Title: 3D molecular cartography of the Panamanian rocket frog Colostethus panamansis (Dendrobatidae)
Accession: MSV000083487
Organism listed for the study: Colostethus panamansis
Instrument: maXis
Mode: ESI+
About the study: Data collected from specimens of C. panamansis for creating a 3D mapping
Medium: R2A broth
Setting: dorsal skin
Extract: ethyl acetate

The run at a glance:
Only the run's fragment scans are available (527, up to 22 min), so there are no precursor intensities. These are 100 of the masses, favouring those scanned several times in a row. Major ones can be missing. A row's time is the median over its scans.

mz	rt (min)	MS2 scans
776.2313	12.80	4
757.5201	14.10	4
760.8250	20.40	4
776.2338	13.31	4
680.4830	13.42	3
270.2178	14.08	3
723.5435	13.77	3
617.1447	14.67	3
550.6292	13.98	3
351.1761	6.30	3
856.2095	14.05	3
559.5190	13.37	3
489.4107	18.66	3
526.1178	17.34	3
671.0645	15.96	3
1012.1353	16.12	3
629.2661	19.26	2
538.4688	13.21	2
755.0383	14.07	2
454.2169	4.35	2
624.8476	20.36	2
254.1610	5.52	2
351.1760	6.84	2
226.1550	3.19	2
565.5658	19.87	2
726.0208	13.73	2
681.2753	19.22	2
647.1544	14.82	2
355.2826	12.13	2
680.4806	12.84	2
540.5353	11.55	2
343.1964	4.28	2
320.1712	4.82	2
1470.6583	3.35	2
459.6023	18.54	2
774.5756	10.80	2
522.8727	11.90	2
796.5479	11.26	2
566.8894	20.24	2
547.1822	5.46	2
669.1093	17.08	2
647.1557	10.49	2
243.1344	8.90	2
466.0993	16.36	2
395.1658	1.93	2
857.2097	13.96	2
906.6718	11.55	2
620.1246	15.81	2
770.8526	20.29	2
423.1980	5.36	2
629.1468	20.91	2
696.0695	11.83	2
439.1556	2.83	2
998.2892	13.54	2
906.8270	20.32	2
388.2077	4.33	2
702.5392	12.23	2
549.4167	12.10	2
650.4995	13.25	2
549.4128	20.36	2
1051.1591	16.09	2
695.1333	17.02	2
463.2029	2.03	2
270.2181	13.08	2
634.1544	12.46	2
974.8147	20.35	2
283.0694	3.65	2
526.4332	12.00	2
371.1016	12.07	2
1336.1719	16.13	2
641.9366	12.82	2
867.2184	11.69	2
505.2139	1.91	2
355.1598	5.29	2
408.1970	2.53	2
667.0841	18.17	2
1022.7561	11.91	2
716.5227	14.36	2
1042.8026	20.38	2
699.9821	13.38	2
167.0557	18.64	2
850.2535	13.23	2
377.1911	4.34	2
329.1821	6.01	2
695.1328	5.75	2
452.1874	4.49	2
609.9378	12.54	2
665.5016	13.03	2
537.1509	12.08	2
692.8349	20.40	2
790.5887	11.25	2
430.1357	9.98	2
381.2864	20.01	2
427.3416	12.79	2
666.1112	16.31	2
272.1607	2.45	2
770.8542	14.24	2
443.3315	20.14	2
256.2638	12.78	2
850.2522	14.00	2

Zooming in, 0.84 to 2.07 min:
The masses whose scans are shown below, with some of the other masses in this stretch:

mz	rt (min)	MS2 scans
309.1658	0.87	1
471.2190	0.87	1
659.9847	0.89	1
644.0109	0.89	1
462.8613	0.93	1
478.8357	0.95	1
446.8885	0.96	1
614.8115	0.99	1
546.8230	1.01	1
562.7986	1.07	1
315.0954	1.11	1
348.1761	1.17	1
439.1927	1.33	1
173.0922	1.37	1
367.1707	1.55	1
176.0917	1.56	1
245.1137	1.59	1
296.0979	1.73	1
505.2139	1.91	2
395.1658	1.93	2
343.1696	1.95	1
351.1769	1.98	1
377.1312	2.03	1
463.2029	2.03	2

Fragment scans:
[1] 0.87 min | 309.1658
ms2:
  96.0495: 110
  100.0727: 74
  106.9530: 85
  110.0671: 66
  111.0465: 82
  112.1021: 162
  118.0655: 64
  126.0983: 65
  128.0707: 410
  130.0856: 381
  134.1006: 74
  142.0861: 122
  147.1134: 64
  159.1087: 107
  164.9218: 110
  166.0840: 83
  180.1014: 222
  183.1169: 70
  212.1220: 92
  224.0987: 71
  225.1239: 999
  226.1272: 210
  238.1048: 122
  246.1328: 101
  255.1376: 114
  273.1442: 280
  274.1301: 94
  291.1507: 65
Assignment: Tentatively fructosyl-lysine, NC(CCCCNCC(=O)C(O)C(O)C(O)CO)C(=O)O (C12H24N2O7, [M+H]+). (p = 0.62).
Possible structures for C12H24N2O7 [M+H]+ (probability): fructosyl-lysine, NC(CCCCNCC(=O)C(O)C(O)C(O)CO)C(=O)O 0.62; e-Fructoselysine, NC(CCCCNCC1(O)OC(CO)C(O)C1O)C(=O)O 0.06; NC(CCCCNCC1(O)OCC(O)C(O)C1O)C(=O)O 0.04; none of these 0.28
Peaks: 118.0655 C8H8N+; 128.0707 C6H10NO2+ (loss of C6H15NO5); 130.0856 C6H12NO2+ (loss of C6H13NO5); 142.0861 C7H12NO2+ (loss of C5H13NO5); 147.1134 C6H15N2O2+ (loss of C6H10O5); 180.1014 C10H14NO2+; 225.1239 C11H17N2O3+; 246.1328 C11H20NO5+ (loss of CH5NO2); 273.1442 C12H21N2O5+ (loss of 2 H2O); 274.1301 C12H20NO6+ (loss of H2O + NH3)

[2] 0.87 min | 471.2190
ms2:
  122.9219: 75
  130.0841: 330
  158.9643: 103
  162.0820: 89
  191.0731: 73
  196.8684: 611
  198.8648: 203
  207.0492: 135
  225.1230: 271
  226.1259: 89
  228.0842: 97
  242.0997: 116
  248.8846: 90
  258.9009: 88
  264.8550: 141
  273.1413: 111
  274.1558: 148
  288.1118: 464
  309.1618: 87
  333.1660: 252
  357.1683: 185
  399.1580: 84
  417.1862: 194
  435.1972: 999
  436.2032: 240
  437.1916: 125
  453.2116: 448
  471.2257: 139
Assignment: Precursor loses H2O to 453.2116, 2 H2O to 435.1972, 3 H2O to 417.1862. Formula: undetermined. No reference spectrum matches.

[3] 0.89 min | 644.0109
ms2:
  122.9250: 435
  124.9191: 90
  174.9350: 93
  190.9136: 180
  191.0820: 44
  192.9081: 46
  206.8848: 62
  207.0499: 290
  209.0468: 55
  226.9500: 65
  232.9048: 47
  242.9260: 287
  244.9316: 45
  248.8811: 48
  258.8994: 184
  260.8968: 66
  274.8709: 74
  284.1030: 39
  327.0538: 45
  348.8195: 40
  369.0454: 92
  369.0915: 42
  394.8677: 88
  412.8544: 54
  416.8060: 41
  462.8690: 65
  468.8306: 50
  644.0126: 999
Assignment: Reads as inorganic or metal-containing ion. This scan alone may not settle the call. (p = 0.71)

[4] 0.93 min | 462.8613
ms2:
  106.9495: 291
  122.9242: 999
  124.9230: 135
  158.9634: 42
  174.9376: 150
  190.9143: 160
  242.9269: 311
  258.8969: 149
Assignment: Reads as inorganic or metal-containing ion. (p = 0.80)

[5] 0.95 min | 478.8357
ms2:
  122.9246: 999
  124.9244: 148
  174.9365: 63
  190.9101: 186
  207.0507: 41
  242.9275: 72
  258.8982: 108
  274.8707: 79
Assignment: Reads as inorganic or metal-containing ion. (p = 0.80)

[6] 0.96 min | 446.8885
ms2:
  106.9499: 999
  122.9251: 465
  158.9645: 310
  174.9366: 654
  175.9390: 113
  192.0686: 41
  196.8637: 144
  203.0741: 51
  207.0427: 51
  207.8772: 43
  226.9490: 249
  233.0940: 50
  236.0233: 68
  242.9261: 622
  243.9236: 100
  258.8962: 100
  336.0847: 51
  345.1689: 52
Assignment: Reads as inorganic or metal-containing ion. (p = 0.80)

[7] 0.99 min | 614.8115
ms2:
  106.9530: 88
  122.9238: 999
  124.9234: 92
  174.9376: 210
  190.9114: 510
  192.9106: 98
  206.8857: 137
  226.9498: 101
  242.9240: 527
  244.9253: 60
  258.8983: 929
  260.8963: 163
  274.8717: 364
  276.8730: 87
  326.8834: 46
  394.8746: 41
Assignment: Reads as inorganic or metal-containing ion. (p = 0.80)

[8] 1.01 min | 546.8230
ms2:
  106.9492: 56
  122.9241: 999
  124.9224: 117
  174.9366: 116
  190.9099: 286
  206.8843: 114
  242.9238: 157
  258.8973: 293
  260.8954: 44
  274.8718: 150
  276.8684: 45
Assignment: Reads as inorganic or metal-containing ion. (p = 0.80)

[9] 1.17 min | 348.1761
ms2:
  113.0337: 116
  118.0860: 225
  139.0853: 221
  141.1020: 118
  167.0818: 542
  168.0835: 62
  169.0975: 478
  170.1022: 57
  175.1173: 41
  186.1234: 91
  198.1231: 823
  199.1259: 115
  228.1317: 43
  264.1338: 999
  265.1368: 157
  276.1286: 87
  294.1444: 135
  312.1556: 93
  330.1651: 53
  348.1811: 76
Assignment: Precursor loses 3 H2O to 294.1444. Small ions: 118.0860 C5H12NO2+. Tentative formulas, best first: C14H26N3O7+ 0.44. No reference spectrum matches.

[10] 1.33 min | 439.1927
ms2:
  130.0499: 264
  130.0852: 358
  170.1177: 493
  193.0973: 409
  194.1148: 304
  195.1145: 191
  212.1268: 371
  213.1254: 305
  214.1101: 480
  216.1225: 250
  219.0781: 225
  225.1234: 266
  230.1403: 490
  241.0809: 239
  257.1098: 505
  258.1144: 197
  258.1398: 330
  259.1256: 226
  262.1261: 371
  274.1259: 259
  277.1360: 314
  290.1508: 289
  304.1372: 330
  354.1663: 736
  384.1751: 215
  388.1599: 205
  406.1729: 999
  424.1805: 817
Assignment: Precursor loses C6H10O5 to 277.1360, C6H12O6 to 259.1256. Formula: undetermined. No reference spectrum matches.

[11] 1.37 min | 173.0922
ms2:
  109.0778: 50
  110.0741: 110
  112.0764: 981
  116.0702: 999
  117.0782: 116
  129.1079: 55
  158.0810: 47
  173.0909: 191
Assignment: [M+H]+ of C7H12N2O3: Glycyl-L-proline, NCC(=O)N1CCCC1C(=O)O, or an isomer much like it. (p = 0.96).
Peaks: 109.0778 C6H9N2+ (loss of CH2O2 + H2O); 112.0764 C6H10NO+ (loss of CH3NO2); 116.0702 C5H10NO2+ (loss of C2H3NO); 173.0909 C7H13N2O3+ (precursor)

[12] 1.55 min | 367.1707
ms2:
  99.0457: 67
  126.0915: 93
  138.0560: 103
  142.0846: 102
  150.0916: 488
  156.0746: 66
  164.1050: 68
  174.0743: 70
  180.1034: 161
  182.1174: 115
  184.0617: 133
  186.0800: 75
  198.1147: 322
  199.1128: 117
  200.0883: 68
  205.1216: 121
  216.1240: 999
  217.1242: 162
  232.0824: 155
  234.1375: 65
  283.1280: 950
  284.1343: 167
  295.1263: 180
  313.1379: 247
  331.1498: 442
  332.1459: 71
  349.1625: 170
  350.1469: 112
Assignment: Precursor loses NH3 to 350.1469, H2O to 349.1625, 2 H2O to 331.1498, 3 H2O to 313.1379. Tentative formulas, best first: C14H27N2O9+ 0.75. The first would be C14H26N2O9 as [M+H]+. Under C14H27N2O9+: peaks explained: 350.1469 C14H24NO9+, 349.1625 C14H25N2O8+, 331.1498 C14H23N2O7+, 313.1379 C14H21N2O6+, 283.1280 C13H19N2O5+, 232.0824 C9H14NO6+, 216.1240 C10H18NO4+, 205.1216 C13H17O2+, 184.0617 C8H10NO4+, 182.1174 C10H16NO2+, 180.1034 C10H14NO2+, 174.0743 C7H12NO4+, 150.0916 C9H12NO+, 142.0846 C7H12NO2+, 138.0560 C7H8NO2+, 126.0915 C7H12NO+, 99.0457 C5H7O2+. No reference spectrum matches.

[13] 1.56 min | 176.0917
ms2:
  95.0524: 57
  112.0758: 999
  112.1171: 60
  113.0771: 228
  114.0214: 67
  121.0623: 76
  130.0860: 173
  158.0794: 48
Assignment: Likely formula C7H13NO4 ([M+H]+, ion C7H14NO4+). (p = 0.88).
Possible structures for C7H13NO4 [M+H]+ (probability): 2-aminoheptanedioic acid, NC(CCCCC(=O)O)C(=O)O 0.20; none of these 0.80
Peaks: 112.0758 C6H10NO+ (loss of CH2O2 + H2O); 130.0860 C6H12NO2+ (loss of CH2O2); 158.0794 C7H12NO3+ (loss of H2O)

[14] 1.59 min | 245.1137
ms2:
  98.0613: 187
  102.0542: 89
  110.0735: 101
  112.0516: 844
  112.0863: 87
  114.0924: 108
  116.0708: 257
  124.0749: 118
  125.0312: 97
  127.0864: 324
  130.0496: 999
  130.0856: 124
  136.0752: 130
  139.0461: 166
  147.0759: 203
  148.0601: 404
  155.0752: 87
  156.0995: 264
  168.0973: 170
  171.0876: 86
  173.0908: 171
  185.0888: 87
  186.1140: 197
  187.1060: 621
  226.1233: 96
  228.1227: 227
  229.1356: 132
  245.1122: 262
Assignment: Precursor loses C5H7NO3 to 116.0708. Small ions: 116.0708 C5H10NO2+, 102.0542 C4H8NO2+. Formula: undetermined. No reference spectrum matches.

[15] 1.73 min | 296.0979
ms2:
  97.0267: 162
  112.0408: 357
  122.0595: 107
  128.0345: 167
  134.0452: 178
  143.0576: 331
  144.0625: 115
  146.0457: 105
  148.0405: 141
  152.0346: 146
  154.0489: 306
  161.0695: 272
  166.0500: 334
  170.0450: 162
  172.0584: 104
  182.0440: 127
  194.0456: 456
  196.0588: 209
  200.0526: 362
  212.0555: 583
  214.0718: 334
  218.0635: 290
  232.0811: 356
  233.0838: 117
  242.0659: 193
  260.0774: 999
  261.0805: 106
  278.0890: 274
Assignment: Likely formula C10H17NO9 ([M+H]+, ion C10H18NO9+). (p = 0.97).
Possible structures for C10H17NO9 [M+H]+ (probability): O=C(O)CC(NCC(=O)C(O)C(O)C(O)CO)C(=O)O 0.18; none of these 0.82
Peaks: 97.0267 C5H5O2+ (loss of C5H13NO7); 112.0408 C5H6NO2+ (loss of C5H12O7); 122.0595 C7H8NO+; 128.0345 C5H6NO3+ (loss of C5H12O6); 134.0452 C4H8NO4+ (loss of C6H10O5); 146.0457 C5H8NO4+ (loss of C5H10O5); 148.0405 C8H6NO2+; 152.0346 C7H6NO3+; 154.0489 C7H8NO3+; 166.0500 C8H8NO3+; 170.0450 C7H8NO4+; 172.0584 C7H10NO4+ (loss of C3H8O5); 182.0440 C8H8NO4+; 194.0456 C9H8NO4+; 196.0588 C9H10NO4+; 212.0555 C9H10NO5+; 214.0718 C9H12NO5+; 218.0635 C8H12NO6+ (loss of C2H6O3); 232.0811 C9H14NO6+ (loss of CH2O2 + H2O); 242.0659 C10H12NO6+ (loss of 3 H2O); 260.0774 C10H14NO7+ (loss of 2 H2O); 278.0890 C10H16NO8+ (loss of H2O)

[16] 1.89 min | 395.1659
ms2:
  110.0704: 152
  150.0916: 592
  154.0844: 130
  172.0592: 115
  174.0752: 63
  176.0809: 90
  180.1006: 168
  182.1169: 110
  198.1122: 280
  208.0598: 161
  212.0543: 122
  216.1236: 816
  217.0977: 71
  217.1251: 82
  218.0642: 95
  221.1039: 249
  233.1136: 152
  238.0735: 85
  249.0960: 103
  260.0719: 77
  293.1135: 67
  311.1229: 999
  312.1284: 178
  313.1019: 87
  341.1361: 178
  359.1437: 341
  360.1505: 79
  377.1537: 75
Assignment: Precursor loses 2 H2O to 359.1437, 3 H2O to 341.1361, C6H10O5 to 233.1136. Formula: undetermined. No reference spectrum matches.

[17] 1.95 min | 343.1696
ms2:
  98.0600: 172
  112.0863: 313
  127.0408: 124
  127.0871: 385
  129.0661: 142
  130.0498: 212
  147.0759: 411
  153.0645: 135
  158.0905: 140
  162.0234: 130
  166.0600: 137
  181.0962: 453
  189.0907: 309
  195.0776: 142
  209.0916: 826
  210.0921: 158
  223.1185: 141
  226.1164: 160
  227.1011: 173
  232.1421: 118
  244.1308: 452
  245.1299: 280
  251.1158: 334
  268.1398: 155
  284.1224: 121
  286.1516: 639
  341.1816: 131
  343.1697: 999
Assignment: Precursor loses C2H5NO2 to 268.1398. Formula: undetermined. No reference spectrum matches.

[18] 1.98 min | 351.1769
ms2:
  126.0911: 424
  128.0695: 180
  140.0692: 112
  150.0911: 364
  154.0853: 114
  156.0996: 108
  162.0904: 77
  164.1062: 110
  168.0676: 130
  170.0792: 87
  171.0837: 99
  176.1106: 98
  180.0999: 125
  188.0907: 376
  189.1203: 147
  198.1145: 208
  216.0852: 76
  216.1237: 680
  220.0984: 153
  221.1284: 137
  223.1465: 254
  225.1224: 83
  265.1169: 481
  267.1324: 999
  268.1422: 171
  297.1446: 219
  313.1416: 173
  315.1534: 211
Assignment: Precursor loses 2 H2O to 315.1534, 3 H2O to 297.1446. Tentative formulas, best first: C14H27N2O8+ 0.11. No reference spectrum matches.

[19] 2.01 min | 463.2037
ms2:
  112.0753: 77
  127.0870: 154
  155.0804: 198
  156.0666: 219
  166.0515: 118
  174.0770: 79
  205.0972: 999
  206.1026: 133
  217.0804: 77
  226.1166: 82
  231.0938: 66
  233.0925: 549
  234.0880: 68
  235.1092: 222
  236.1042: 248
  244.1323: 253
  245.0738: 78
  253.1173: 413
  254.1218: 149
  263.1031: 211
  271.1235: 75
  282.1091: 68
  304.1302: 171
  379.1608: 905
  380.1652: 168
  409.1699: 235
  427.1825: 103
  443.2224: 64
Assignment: Precursor loses 2 H2O to 427.1825, 3 H2O to 409.1699. Formula: undetermined. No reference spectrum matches.

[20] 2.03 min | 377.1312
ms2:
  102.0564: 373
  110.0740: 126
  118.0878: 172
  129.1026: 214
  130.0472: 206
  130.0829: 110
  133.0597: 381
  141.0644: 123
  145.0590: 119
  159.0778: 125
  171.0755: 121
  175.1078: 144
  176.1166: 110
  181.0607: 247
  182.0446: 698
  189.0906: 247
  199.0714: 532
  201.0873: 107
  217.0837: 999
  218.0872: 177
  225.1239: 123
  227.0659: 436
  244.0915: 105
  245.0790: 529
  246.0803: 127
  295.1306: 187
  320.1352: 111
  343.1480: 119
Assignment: Small ions: 145.0590 C5H9N2O3+, 118.0878 C5H12NO2+, 102.0564 C4H8NO2+. Tentative formulas, best first: C19H19F2N2O4+ 0.43. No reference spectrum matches.

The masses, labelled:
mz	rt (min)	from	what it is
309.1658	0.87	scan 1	tentatively fructosyl-lysine, C12H24N2O7 [M+H]+
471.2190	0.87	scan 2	unlabelled
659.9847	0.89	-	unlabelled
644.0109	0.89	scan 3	probably an inorganic or metal-containing ion
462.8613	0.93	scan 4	probably an inorganic or metal-containing ion
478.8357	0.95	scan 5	probably an inorganic or metal-containing ion
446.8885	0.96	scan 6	probably an inorganic or metal-containing ion
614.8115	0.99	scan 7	probably an inorganic or metal-containing ion
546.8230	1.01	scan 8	probably an inorganic or metal-containing ion
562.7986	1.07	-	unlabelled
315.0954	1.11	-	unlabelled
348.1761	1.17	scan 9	unlabelled
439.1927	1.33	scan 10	unlabelled
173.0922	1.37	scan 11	Glycyl-L-proline or an isomer, C7H12N2O3 [M+H]+
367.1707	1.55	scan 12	unlabelled
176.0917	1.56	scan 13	probably C7H13NO4 [M+H]+
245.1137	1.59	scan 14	unlabelled
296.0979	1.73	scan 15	probably C10H17NO9 [M+H]+
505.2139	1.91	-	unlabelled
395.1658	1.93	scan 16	unlabelled
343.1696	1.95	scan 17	unlabelled
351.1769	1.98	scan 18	unlabelled
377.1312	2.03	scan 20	unlabelled
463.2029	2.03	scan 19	unlabelled